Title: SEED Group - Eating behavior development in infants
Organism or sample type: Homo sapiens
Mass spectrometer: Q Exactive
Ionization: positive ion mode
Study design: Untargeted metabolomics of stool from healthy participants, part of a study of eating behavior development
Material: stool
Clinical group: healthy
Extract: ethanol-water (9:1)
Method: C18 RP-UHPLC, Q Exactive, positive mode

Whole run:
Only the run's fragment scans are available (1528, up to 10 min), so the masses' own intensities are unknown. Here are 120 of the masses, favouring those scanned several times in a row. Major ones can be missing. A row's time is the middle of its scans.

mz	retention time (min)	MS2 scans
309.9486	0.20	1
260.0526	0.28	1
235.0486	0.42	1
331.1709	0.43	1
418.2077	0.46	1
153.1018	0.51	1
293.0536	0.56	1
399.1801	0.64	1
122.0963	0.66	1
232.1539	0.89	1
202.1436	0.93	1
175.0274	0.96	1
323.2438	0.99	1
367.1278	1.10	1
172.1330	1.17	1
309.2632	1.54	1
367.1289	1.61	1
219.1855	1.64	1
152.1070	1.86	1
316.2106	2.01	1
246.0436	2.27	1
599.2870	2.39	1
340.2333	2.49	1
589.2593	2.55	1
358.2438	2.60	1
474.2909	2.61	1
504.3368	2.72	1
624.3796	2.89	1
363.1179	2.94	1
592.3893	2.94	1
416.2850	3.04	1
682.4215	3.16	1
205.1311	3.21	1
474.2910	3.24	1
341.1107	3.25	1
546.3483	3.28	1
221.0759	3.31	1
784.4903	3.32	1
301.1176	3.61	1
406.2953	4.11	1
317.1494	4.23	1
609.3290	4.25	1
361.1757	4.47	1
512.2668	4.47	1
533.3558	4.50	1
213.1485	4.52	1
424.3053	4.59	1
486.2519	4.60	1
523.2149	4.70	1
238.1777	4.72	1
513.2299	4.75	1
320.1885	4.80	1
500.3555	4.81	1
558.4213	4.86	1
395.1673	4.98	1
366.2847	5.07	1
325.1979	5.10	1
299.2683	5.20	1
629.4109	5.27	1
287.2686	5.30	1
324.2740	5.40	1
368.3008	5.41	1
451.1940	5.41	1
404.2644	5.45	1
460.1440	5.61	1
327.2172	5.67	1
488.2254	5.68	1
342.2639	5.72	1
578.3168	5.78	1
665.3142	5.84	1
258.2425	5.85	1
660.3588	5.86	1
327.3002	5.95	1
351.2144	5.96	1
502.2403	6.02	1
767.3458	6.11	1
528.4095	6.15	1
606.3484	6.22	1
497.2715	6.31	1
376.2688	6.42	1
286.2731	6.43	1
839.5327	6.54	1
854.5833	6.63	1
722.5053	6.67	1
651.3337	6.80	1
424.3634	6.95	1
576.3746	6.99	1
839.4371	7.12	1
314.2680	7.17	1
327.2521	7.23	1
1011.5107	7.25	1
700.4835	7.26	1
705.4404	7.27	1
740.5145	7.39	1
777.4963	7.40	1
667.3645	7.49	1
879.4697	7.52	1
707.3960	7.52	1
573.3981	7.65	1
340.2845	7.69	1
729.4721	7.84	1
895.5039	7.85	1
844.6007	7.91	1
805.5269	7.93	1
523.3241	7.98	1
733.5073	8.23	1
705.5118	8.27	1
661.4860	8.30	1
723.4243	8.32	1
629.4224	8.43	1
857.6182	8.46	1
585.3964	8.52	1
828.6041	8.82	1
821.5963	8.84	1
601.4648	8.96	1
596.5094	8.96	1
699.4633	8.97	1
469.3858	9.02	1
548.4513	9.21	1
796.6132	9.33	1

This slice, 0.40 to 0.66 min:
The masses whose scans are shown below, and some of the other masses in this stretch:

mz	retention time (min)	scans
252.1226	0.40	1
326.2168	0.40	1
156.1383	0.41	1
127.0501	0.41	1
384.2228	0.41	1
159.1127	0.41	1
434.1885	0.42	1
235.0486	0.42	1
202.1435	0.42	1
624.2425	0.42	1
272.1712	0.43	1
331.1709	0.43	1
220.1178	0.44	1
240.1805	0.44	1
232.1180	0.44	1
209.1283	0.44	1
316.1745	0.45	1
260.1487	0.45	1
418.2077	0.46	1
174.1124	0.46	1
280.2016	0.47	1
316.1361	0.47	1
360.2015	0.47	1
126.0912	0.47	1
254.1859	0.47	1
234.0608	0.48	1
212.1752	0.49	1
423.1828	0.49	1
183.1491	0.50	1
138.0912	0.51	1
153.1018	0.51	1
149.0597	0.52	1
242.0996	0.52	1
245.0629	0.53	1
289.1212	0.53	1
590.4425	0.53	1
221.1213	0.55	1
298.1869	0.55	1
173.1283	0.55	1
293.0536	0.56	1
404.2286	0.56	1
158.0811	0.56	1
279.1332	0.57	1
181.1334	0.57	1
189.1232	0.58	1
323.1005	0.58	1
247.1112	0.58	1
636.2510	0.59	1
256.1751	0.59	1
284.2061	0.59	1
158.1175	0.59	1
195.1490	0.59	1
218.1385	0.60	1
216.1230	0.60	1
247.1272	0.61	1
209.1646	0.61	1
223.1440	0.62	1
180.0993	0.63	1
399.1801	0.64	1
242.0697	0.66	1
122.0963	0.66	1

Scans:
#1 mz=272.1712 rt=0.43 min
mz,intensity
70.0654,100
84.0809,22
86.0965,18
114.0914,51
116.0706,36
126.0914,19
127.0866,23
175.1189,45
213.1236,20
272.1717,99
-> Ion C11H22N5O3+, likely [M+H]+ of C11H21N5O3; structure open. Likely class: Carboxylic acids and derivatives.
Chance of each structure for C11H21N5O3 [M+H]+: NC(N)=NCCCC(N)C(=O)N1CCCC1C(=O)O (24%); Prolylarginine, N=C(N)NCCCC(NC(=O)C1CCCN1)C(=O)O (9%); something else (67%)
Fragment ions: 70.0654 = C4H8N+; 84.0809 = C5H10N+; 86.0965 = C5H12N+; 114.0914 = C6H12NO+; 116.0706 = C5H10NO2+; 126.0914 = C7H12NO+; 127.0866 = C6H11N2O+; 175.1189 = C6H15N4O2+ (C5H7NO lost); 213.1236 = C10H17N2O3+ (CH5N3 lost); 272.1717 = precursor

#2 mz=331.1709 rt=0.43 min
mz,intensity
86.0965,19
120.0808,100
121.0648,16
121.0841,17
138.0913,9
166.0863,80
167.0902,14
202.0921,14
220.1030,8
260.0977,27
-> Possibly a dimer of the ion at 166.0863. Low-mass fragments fit 121.0648 C8H9O+, 120.0808 C8H10N+, 86.0965 C5H12N+. Commonly read as 120.0808 (phenylalanine immonium), 86.0965 (leucine or isoleucine immonium), though other structures fit.

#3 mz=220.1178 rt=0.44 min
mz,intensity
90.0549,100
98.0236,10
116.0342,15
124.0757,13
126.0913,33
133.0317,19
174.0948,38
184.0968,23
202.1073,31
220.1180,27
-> Likely pantothenic acid, CC(C)(CO)C(O)C(=O)NCCC(=O)O or a close isomer (C9H17NO5, [M+H]+).
Chance of each structure for C9H17NO5 [M+H]+: pantothenic acid, CC(C)(CO)C(O)C(=O)NCCC(=O)O (46%); something else (54%)
Fragment ions: 90.0549 = C3H8NO2+; 98.0236 = C4H4NO2+; 116.0342 = C4H6NO3+; 124.0757 = C7H10NO+; 126.0913 = C7H12NO+ (C2H6O4 lost); 184.0968 = C9H14NO3+ (2 H2O lost); 202.1073 = C9H16NO4+ (H2O lost); 220.1180 = precursor

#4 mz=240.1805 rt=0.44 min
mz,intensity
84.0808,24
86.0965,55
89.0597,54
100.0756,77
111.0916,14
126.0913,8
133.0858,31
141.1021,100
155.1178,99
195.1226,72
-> Ion formula C10H26NO5+; adduct and structure open. Likely class: Organooxygen compounds. This scan alone may not settle the call.
Fragment ions: 89.0597 = C4H9O2+; 195.1226 = C8H19O5+ (C2H7N lost)

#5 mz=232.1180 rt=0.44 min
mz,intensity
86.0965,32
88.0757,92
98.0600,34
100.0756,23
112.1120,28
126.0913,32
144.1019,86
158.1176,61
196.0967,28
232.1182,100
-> Likely aminoadipic-acid-C4:0, CCCC(=O)NC(CCCC(=O)O)C(=O)O (C10H17NO5, [M+H]+).
Chance of each structure for C10H17NO5 [M+H]+: aminoadipic-acid-C4:0, CCCC(=O)NC(CCCC(=O)O)C(=O)O (75%); something else (25%)
Fragment ions: 86.0965 = C5H12N+; 88.0757 = C4H10NO+ from *NC(=O)CCC; 98.0600 = C5H8NO+; 100.0756 = C5H10NO+; 112.1120 = C7H14N+; 126.0913 = C7H12NO+; 144.1019 = C7H14NO2+ (C3H4O3 lost); 158.1176 = C8H16NO2+ (C2H2O3 lost); 196.0967 = C10H14NO3+ (2 H2O lost); 232.1182 = precursor

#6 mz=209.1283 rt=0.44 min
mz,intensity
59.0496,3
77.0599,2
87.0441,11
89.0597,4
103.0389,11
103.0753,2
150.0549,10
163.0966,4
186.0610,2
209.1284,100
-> Best ion formula, uncertain: C11H17N2O2+.
Fragment ions: 59.0496 = C3H7O+; 77.0599 = C3H9O2+; 87.0441 = C4H7O2+; 103.0753 = C5H11O2+; 150.0549 = C8H8NO2+ (C3H9N lost); 209.1284 = precursor

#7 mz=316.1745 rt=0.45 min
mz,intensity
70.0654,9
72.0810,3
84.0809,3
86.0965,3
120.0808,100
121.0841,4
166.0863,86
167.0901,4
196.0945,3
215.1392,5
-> Low-mass fragments fit 120.0808 C8H10N+, 70.0654 C4H8N+. Commonly read as 120.0808 (phenylalanine immonium), though other structures fit. Candidate ion formulas, none certain: C15H26NO6+ 0.40.

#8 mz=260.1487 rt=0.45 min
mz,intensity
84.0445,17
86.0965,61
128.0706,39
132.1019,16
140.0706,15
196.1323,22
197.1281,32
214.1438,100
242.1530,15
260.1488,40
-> Ion C12H22NO5+, likely [M+H]+ of C12H21NO5; structure open. Likely class: Carboxylic acids and derivatives.
Fragment ions: 84.0445 = C4H6NO+; 86.0965 = C5H12N+; 128.0706 = C6H10NO2+; 132.1019 = C6H14NO2+; 140.0706 = C7H10NO2+; 196.1323 = C11H18NO2+ (CH2O2 + H2O lost); 214.1438 = C11H20NO3+ (CH2O2 lost); 260.1488 = precursor

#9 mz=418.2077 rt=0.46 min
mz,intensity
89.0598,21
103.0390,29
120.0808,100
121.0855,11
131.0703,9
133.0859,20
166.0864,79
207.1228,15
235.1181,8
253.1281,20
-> Candidate ion formulas, none certain: C19H32NO9+ 0.58. If right, neutral C19H28O9, [M+NH4]+. Assuming C19H32NO9+: peaks explained: 253.1281 C10H21O7+, 235.1181 C10H19O6+, 207.1228 C9H19O5+, 166.0864 C9H12NO2+, 131.0703 C6H11O3+, 103.0390 C4H7O3+, 89.0598 C4H9O2+.

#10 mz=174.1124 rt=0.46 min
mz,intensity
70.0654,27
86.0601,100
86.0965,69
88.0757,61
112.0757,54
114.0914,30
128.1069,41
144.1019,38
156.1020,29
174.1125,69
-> Ion formula C8H16NO3+; adduct and structure open.
Fragment ions: 70.0654 = C4H8N+; 86.0601 = C4H8NO+ (C4H8O2 lost); 86.0965 = C5H12N+ (C3H4O3 lost); 88.0757 = C4H10NO+ (C4H6O2 lost); 112.0757 = C6H10NO+ (C2H6O2 lost); 114.0914 = C6H12NO+ (C2H4O2 lost); 128.1069 = C7H14NO+ (CH2O2 lost); 144.1019 = C7H14NO2+ (CH2O lost); 156.1020 = C8H14NO2+ (H2O lost); 174.1125 = precursor

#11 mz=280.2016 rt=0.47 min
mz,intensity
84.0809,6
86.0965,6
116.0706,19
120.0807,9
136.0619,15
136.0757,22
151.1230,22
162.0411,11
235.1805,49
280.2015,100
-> Mass differences fit CH3NO to 235.1805. Low-mass fragments fit 151.1230 C9H15N2+, 136.0757 C8H10NO+, 120.0807 C8H10N+, 116.0706 C5H10NO2+, 86.0965 C5H12N+, 84.0809 C5H10N+. Commonly read as 136.0757 (tyrosine immonium), 120.0807 (phenylalanine immonium), though other structures fit. Candidate ion formulas, none certain: C15H26N3O2+ 0.32.

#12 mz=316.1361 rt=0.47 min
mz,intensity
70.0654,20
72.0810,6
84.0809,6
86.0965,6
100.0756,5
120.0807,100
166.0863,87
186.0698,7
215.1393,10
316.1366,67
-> Elutes with scan 1, and together they fit one molecule, C11H21N5O3, as [M+H]+ there and [M+2Na-H]+ here. From this scan alone: Ion C12H23NNaO7+, likely [M+Na]+ of C12H23NO7; structure open. Another ion of the same compound would help confirm this.
Fragment ions: 70.0654 = C4H8N+; 72.0810 = C4H10N+; 84.0809 = C5H10N+; 86.0965 = C5H12N+; 100.0756 = C5H10NO+; 120.0807 = C8H10N+; 166.0863 = C9H12NO2+; 316.1366 = precursor

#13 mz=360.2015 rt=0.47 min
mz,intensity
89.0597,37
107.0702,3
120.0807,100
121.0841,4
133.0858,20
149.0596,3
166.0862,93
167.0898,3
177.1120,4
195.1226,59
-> Candidate ion formulas, none certain: C17H30NO7+ 0.90. Assuming C17H30NO7+: fragment formulas: 195.1226 C8H19O5+, 177.1120 C8H17O4+, 166.0862 C9H12NO2+, 89.0597 C4H9O2+.

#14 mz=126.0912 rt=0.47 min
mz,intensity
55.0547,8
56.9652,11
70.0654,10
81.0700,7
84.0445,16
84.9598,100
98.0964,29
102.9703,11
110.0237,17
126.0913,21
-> Ion formula C7H12NO+; adduct and structure open. Some main peaks are unassigned, so the spectrum may be mixed.

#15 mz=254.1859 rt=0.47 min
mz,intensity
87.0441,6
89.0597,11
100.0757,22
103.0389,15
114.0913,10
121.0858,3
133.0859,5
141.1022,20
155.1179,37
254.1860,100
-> Ion C13H24N3O2+, likely [M+H]+ of C13H23N3O2; structure open.
Fragment ions: 87.0441 = C4H7O2+; 100.0757 = C5H10NO+; 114.0913 = C6H12NO+; 141.1022 = C7H13N2O+; 155.1179 = C8H15N2O+ (C5H9NO lost); 254.1860 = precursor

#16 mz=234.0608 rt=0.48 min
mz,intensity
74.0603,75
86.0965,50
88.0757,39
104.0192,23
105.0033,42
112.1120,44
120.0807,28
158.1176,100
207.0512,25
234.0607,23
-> Mass differences fit HCN to 207.0512. Low-mass fragments fit 88.0757 C4H10NO+, 74.0603 C3H8NO+. Candidate ion formulas, none certain: C9H16NO2S2+ 0.15.

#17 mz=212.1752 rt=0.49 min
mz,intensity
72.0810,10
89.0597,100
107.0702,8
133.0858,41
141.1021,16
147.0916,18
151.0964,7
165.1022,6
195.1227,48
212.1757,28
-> Low-mass fragments fit 141.1021 C7H13N2O+, 72.0810 C4H10N+.

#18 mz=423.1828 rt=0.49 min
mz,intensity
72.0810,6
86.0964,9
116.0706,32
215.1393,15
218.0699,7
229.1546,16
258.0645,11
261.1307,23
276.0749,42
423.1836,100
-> Mass differences fit C6H10O5 to 261.1307. Low-mass fragments fit 116.0706 C5H10NO2+, 86.0964 C5H12N+, 72.0810 C4H10N+. Commonly read as 86.0964 (leucine or isoleucine immonium), though other structures fit.

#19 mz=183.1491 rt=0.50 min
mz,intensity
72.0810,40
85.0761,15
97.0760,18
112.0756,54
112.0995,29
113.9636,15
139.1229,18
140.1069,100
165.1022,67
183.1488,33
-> Ion formula C10H19N2O+; adduct and structure open.
Fragment ions: 72.0810 = C4H10N+; 85.0761 = C4H9N2+ (C6H10O lost); 97.0760 = C5H9N2+ (C5H10O lost); 112.0756 = C6H10NO+ (C4H9N lost); 139.1229 = C8H15N2+ (C2H4O lost); 140.1069 = C8H14NO+ (C2H5N lost); 183.1488 = precursor

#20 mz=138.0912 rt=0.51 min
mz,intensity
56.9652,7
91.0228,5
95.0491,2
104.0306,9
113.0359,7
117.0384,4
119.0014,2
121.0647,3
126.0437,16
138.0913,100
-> Ion formula C8H12NO+; adduct and structure open. This scan alone may not settle the call.

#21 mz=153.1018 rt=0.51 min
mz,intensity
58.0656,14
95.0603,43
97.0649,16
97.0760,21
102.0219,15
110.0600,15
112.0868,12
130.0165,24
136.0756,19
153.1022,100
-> Best ion formula, uncertain: C8H13N2O+.
Fragment ions: 58.0656 = C3H8N+ (C5H5NO lost); 95.0603 = C5H7N2+ (C3H6O lost); 97.0649 = C6H9O+ (C2H4N2 lost); 97.0760 = C5H9N2+ (C3H4O lost); 110.0600 = C6H8NO+ (C2H5N lost); 136.0756 = C8H10NO+ (NH3 lost); 153.1022 = precursor

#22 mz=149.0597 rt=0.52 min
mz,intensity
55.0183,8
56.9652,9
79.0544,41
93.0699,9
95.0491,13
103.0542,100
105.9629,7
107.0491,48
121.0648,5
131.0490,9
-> Ion C9H9O2+, likely [M+H]+ of C9H8O2; structure open.
Fragment ions: 55.0183 = C3H3O+ (C6H6O lost); 79.0544 = C6H7+ (C3H2O2 lost); 93.0699 = C7H9+ (C2O2 lost); 95.0491 = C6H7O+ (C3H2O lost); 103.0542 = C8H7+ (CH2O2 lost); 107.0491 = C7H7O+ (C2H2O lost); 121.0648 = C8H9O+ (CO lost); 131.0490 = C9H7O+ (H2O lost)

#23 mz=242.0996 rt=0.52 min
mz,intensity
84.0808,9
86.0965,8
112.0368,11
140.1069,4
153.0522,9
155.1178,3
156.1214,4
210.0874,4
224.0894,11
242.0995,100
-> Tentatively pantothenic acid, CC(C)(CO)C(O)C(=O)NCCC(=O)O (C9H17NO5, [M+Na]+). Likely class: Organooxygen compounds.
Chance of each structure for C9H17NO5 [M+Na]+: pantothenic acid, CC(C)(CO)C(O)C(=O)NCCC(=O)O (56%); something else (44%)
Fragment ions: 84.0808 = C5H10N+; 86.0965 = C5H12N+; 112.0368 = C3H7NNaO2+; 140.1069 = C8H14NO+; 153.0522 = C6H10NaO3+ (C3H7NO2 lost); 224.0894 = C9H15NNaO4+ (H2O lost); 242.0995 = precursor

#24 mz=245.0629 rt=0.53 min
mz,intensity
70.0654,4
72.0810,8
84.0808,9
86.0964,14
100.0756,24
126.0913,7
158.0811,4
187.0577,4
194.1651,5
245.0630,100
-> Low-mass fragments fit 70.0654 C4H8N+. Commonly read as 70.0654 (proline immonium), though other structures fit.

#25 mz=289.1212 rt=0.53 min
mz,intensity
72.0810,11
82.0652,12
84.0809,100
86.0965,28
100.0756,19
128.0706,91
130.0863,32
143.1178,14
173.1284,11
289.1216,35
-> Best ion formula, uncertain: C12H21N2O4S+. Another ion of the same compound would help confirm this.
Fragment ions: 72.0810 = C4H10N+; 82.0652 = C5H8N+; 84.0809 = C5H10N+; 86.0965 = C5H12N+; 100.0756 = C5H10NO+; 128.0706 = C6H10NO2+; 130.0863 = C6H12NO2+; 143.1178 = C7H15N2O+; 173.1284 = C8H17N2O2+; 289.1216 = precursor

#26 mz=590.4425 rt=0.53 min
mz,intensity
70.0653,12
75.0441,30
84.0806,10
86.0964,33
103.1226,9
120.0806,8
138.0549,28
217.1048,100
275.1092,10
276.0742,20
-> Low-mass fragments fit 138.0549 C7H8NO2+, 120.0806 C8H10N+, 103.1226 C5H15N2+, 86.0964 C5H12N+, 84.0806 C5H10N+, 75.0441 C3H7O2+, 70.0653 C4H8N+. Commonly read as 86.0964 (leucine or isoleucine immonium), though other structures fit.

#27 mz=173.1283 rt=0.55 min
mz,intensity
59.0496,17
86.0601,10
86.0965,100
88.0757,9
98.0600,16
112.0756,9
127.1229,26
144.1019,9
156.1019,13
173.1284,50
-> Ion C8H17N2O2+, likely [M+H]+ of C8H16N2O2; structure open.
Fragment ions: 59.0496 = C3H7O+; 86.0601 = C4H8NO+ (C4H9NO lost); 86.0965 = C5H12N+ (C3H5NO2 lost); 88.0757 = C4H10NO+ (C4H7NO lost); 98.0600 = C5H8NO+ (C3H9NO lost); 112.0756 = C6H10NO+ (C2H7NO lost); 127.1229 = C7H15N2+ (CH2O2 lost); 144.1019 = C7H14NO2+ (CH3N lost); 156.1019 = C8H14NO2+ (NH3 lost); 173.1284 = precursor

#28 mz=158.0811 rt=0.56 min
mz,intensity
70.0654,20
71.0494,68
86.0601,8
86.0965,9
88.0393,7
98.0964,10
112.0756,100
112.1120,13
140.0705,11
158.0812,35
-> Ion formula C7H12NO3+; adduct and structure open.
Fragment ions: 70.0654 = C4H8N+ (C3H4O3 lost); 71.0494 = C4H7O+ (C3H5NO2 lost); 86.0601 = C4H8NO+ (C3H4O2 lost); 86.0965 = C5H12N+ (C2O3 lost); 88.0393 = C3H6NO2+ (C4H6O lost); 112.0756 = C6H10NO+ (CH2O2 lost); 140.0705 = C7H10NO2+ (H2O lost); 158.0812 = precursor

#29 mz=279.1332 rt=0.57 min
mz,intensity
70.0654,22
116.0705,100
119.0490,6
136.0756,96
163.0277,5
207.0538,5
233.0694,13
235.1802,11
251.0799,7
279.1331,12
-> C14H18N2O4, seen as [M+H]+. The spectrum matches tyrosyl-proline, NC(Cc1ccc(O)cc1)C(=O)N1CCCC1C(=O)O (MSI level 2). Belongs to Organic acids and derivatives > Carboxylic acids and derivatives.
Fragment ions: 70.0654 = C4H8N+ pyrrolinium (proline/pyrrolidine immonium); 116.0705 = C5H10NO2+ from *N1CCCC1C(=O)O; 119.0490 = C8H7O+; 136.0756 = C8H10NO+ tyrosine immonium; 279.1331 = precursor

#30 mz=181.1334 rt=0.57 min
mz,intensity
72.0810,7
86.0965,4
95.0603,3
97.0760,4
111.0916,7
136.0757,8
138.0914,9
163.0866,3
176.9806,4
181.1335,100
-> Ion formula C10H17N2O+; adduct and structure open.
Fragment ions: 72.0810 = C4H10N+; 86.0965 = C5H12N+ (C5H5NO lost); 95.0603 = C5H7N2+ (C5H10O lost); 97.0760 = C5H9N2+ (C5H8O lost); 111.0916 = C6H11N2+ (C4H6O lost); 136.0757 = C8H10NO+ (C2H7N lost); 138.0914 = C8H12NO+ (C2H5N lost); 181.1335 = precursor

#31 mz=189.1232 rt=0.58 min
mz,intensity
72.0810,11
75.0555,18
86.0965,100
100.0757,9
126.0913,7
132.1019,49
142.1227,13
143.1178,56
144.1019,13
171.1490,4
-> Ion C8H17N2O3+, likely [M+H]+ of C8H16N2O3; structure open. Likely class: Carboxylic acids and derivatives.
Chance of each structure for C8H16N2O3 [M+H]+: Gly-Ile, CCC(C)C(NC(=O)CN)C(=O)O (14%); Gly-Leu, CC(C)CC(NC(=O)CN)C(=O)O (7%); something else (79%)
Fragment ions: 72.0810 = C4H10N+; 75.0555 = C2H7N2O+; 86.0965 = C5H12N+; 100.0757 = C5H10NO+ (C3H7NO2 lost); 126.0913 = C7H12NO+ (CH5NO2 lost); 132.1019 = C6H14NO2+ (C2H3NO lost); 143.1178 = C7H15N2O+ (CH2O2 lost); 144.1019 = C7H14NO2+ (CH3NO lost)

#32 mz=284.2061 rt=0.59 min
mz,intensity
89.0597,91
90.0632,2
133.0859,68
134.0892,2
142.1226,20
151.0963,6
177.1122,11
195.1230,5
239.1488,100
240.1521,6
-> Ion formula C12H30NO6+; adduct and structure open. Likely class: Organooxygen compounds.
Fragment ions: 89.0597 = C4H9O2+; 151.0963 = C6H15O4+; 195.1230 = C8H19O5+ (C4H11NO lost); 239.1488 = C10H23O6+ (C2H7N lost)

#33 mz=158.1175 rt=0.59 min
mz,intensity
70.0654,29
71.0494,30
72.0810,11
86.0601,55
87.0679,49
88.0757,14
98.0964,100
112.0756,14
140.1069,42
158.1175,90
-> Ion formula C8H16NO2+; adduct and structure open.
Fragment ions: 70.0654 = C4H8N+ (C4H8O2 lost); 71.0494 = C4H7O+ (C4H9NO lost); 72.0810 = C4H10N+ (C4H6O2 lost); 86.0601 = C4H8NO+ (C4H8O lost); 88.0757 = C4H10NO+ (C4H6O lost); 98.0964 = C6H12N+ (C2H4O2 lost); 112.0756 = C6H10NO+ (C2H6O lost); 140.1069 = C8H14NO+ (H2O lost); 158.1175 = precursor

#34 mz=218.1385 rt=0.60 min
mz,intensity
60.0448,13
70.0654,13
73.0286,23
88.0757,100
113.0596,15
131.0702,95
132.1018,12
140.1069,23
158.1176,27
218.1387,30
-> Ion formula C10H20NO4+; adduct and structure open.
Fragment ions: 60.0448 = C2H6NO+; 70.0654 = C4H8N+; 73.0286 = C3H5O2+; 88.0757 = C4H10NO+; 113.0596 = C6H9O2+; 131.0702 = C6H11O3+ (C4H9NO lost); 132.1018 = C6H14NO2+ (C4H6O2 lost); 140.1069 = C8H14NO+ (C2H6O3 lost); 158.1176 = C8H16NO2+ (C2H4O2 lost); 218.1387 = precursor

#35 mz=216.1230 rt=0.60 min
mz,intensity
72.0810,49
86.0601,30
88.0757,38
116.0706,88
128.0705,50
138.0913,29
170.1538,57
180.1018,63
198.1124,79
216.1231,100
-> Ion C10H18NO4+, likely [M+H]+ of C10H17NO4; structure open.
Fragment ions: 72.0810 = C4H10N+; 86.0601 = C4H8NO+; 88.0757 = C4H10NO+; 116.0706 = C5H10NO2+; 128.0705 = C6H10NO2+ (C4H8O2 lost); 138.0913 = C8H12NO+ (C2H6O3 lost); 180.1018 = C10H14NO2+ (2 H2O lost); 198.1124 = C10H16NO3+ (H2O lost); 216.1231 = precursor

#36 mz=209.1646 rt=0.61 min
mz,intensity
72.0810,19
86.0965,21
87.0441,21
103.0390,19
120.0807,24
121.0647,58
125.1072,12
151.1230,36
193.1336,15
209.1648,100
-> Ion C12H21N2O+, likely [M+H]+ of C12H20N2O; structure open.
Chance of each structure for C12H20N2O [M+H]+: N'-[(3-methoxyphenyl)methyl]butane-1,4-diamine, COc1cccc(CNCCCCN)c1 (15%); 4-[2-(4-aminobutylamino)ethyl]phenol, NCCCCNCCc1ccc(O)cc1 (4%); something else (81%)
Fragment ions: 72.0810 = C4H10N+; 86.0965 = C5H12N+; 120.0807 = C8H10N+ (C4H11NO lost); 121.0647 = C8H9O+ (C4H12N2 lost); 125.1072 = C7H13N2+ (C5H8O lost); 151.1230 = C9H15N2+ (C3H6O lost); 193.1336 = C11H17N2O+ (CH4 lost); 209.1648 = precursor

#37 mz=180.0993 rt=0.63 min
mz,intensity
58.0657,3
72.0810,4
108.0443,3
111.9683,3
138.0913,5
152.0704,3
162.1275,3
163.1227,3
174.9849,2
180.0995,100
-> Ion formula C8H15NNaO2+; adduct and structure open. Another ion of the same compound would help confirm this.

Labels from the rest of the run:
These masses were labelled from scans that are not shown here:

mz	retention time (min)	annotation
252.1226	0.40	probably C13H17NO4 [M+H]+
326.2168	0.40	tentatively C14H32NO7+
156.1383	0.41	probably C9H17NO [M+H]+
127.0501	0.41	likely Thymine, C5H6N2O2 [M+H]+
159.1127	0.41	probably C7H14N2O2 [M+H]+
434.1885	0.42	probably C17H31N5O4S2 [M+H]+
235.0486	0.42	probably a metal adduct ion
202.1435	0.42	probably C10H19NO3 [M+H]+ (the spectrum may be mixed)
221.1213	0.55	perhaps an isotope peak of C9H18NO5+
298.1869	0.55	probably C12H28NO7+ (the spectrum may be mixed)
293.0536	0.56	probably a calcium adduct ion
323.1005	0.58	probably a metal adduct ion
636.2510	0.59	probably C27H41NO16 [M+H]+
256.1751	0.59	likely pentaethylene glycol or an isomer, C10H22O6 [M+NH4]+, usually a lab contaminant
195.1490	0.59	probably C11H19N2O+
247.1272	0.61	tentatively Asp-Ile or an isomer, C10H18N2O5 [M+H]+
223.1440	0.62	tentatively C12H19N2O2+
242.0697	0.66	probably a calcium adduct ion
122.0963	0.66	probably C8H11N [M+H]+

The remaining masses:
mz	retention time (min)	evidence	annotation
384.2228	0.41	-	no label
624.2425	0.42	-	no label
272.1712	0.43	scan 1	probably C11H21N5O3 [M+H]+
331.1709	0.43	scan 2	no label
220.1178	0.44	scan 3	likely pantothenic acid or an isomer, C9H17NO5 [M+H]+
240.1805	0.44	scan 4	probably C10H26NO5+
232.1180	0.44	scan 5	likely aminoadipic-acid-C4:0, C10H17NO5 [M+H]+
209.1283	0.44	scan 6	tentatively C11H17N2O2+
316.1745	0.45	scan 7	no label
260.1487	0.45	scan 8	probably C12H21NO5 [M+H]+
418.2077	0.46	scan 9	no label
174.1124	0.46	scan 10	C8H16NO3+
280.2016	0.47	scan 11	no label
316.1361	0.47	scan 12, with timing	probably C12H23NO7 [M+Na]+, though it may just be [M+2Na-H]+ of the molecule that gives 272.1712 (C11H21N5O3)
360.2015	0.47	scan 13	no label
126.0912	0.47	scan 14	probably C7H12NO+ (the spectrum may be mixed)
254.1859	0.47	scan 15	probably C13H23N3O2 [M+H]+
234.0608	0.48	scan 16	no label
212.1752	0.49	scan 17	no label
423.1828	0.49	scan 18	no label
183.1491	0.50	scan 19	C10H19N2O+
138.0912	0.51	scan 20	probably C8H12NO+
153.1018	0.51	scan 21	tentatively C8H13N2O+
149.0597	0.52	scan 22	probably C9H8O2 [M+H]+
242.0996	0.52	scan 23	tentatively pantothenic acid, C9H17NO5 [M+Na]+
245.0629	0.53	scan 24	no label
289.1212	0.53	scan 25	tentatively C12H21N2O4S+
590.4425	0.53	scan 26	no label
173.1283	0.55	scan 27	probably C8H16N2O2 [M+H]+
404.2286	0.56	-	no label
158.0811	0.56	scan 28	C7H12NO3+
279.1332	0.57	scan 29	putatively tyrosyl-proline, C14H18N2O4 [M+H]+
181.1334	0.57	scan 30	C10H17N2O+
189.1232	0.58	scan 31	probably C8H16N2O3 [M+H]+
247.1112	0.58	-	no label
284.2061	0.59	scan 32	C12H30NO6+
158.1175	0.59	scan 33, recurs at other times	C8H16NO2+ (perhaps background, or a peak's tail)
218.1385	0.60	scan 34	C10H20NO4+
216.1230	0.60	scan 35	probably C10H17NO4 [M+H]+
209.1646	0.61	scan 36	probably C12H20N2O [M+H]+
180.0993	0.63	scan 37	probably C8H15NNaO2+
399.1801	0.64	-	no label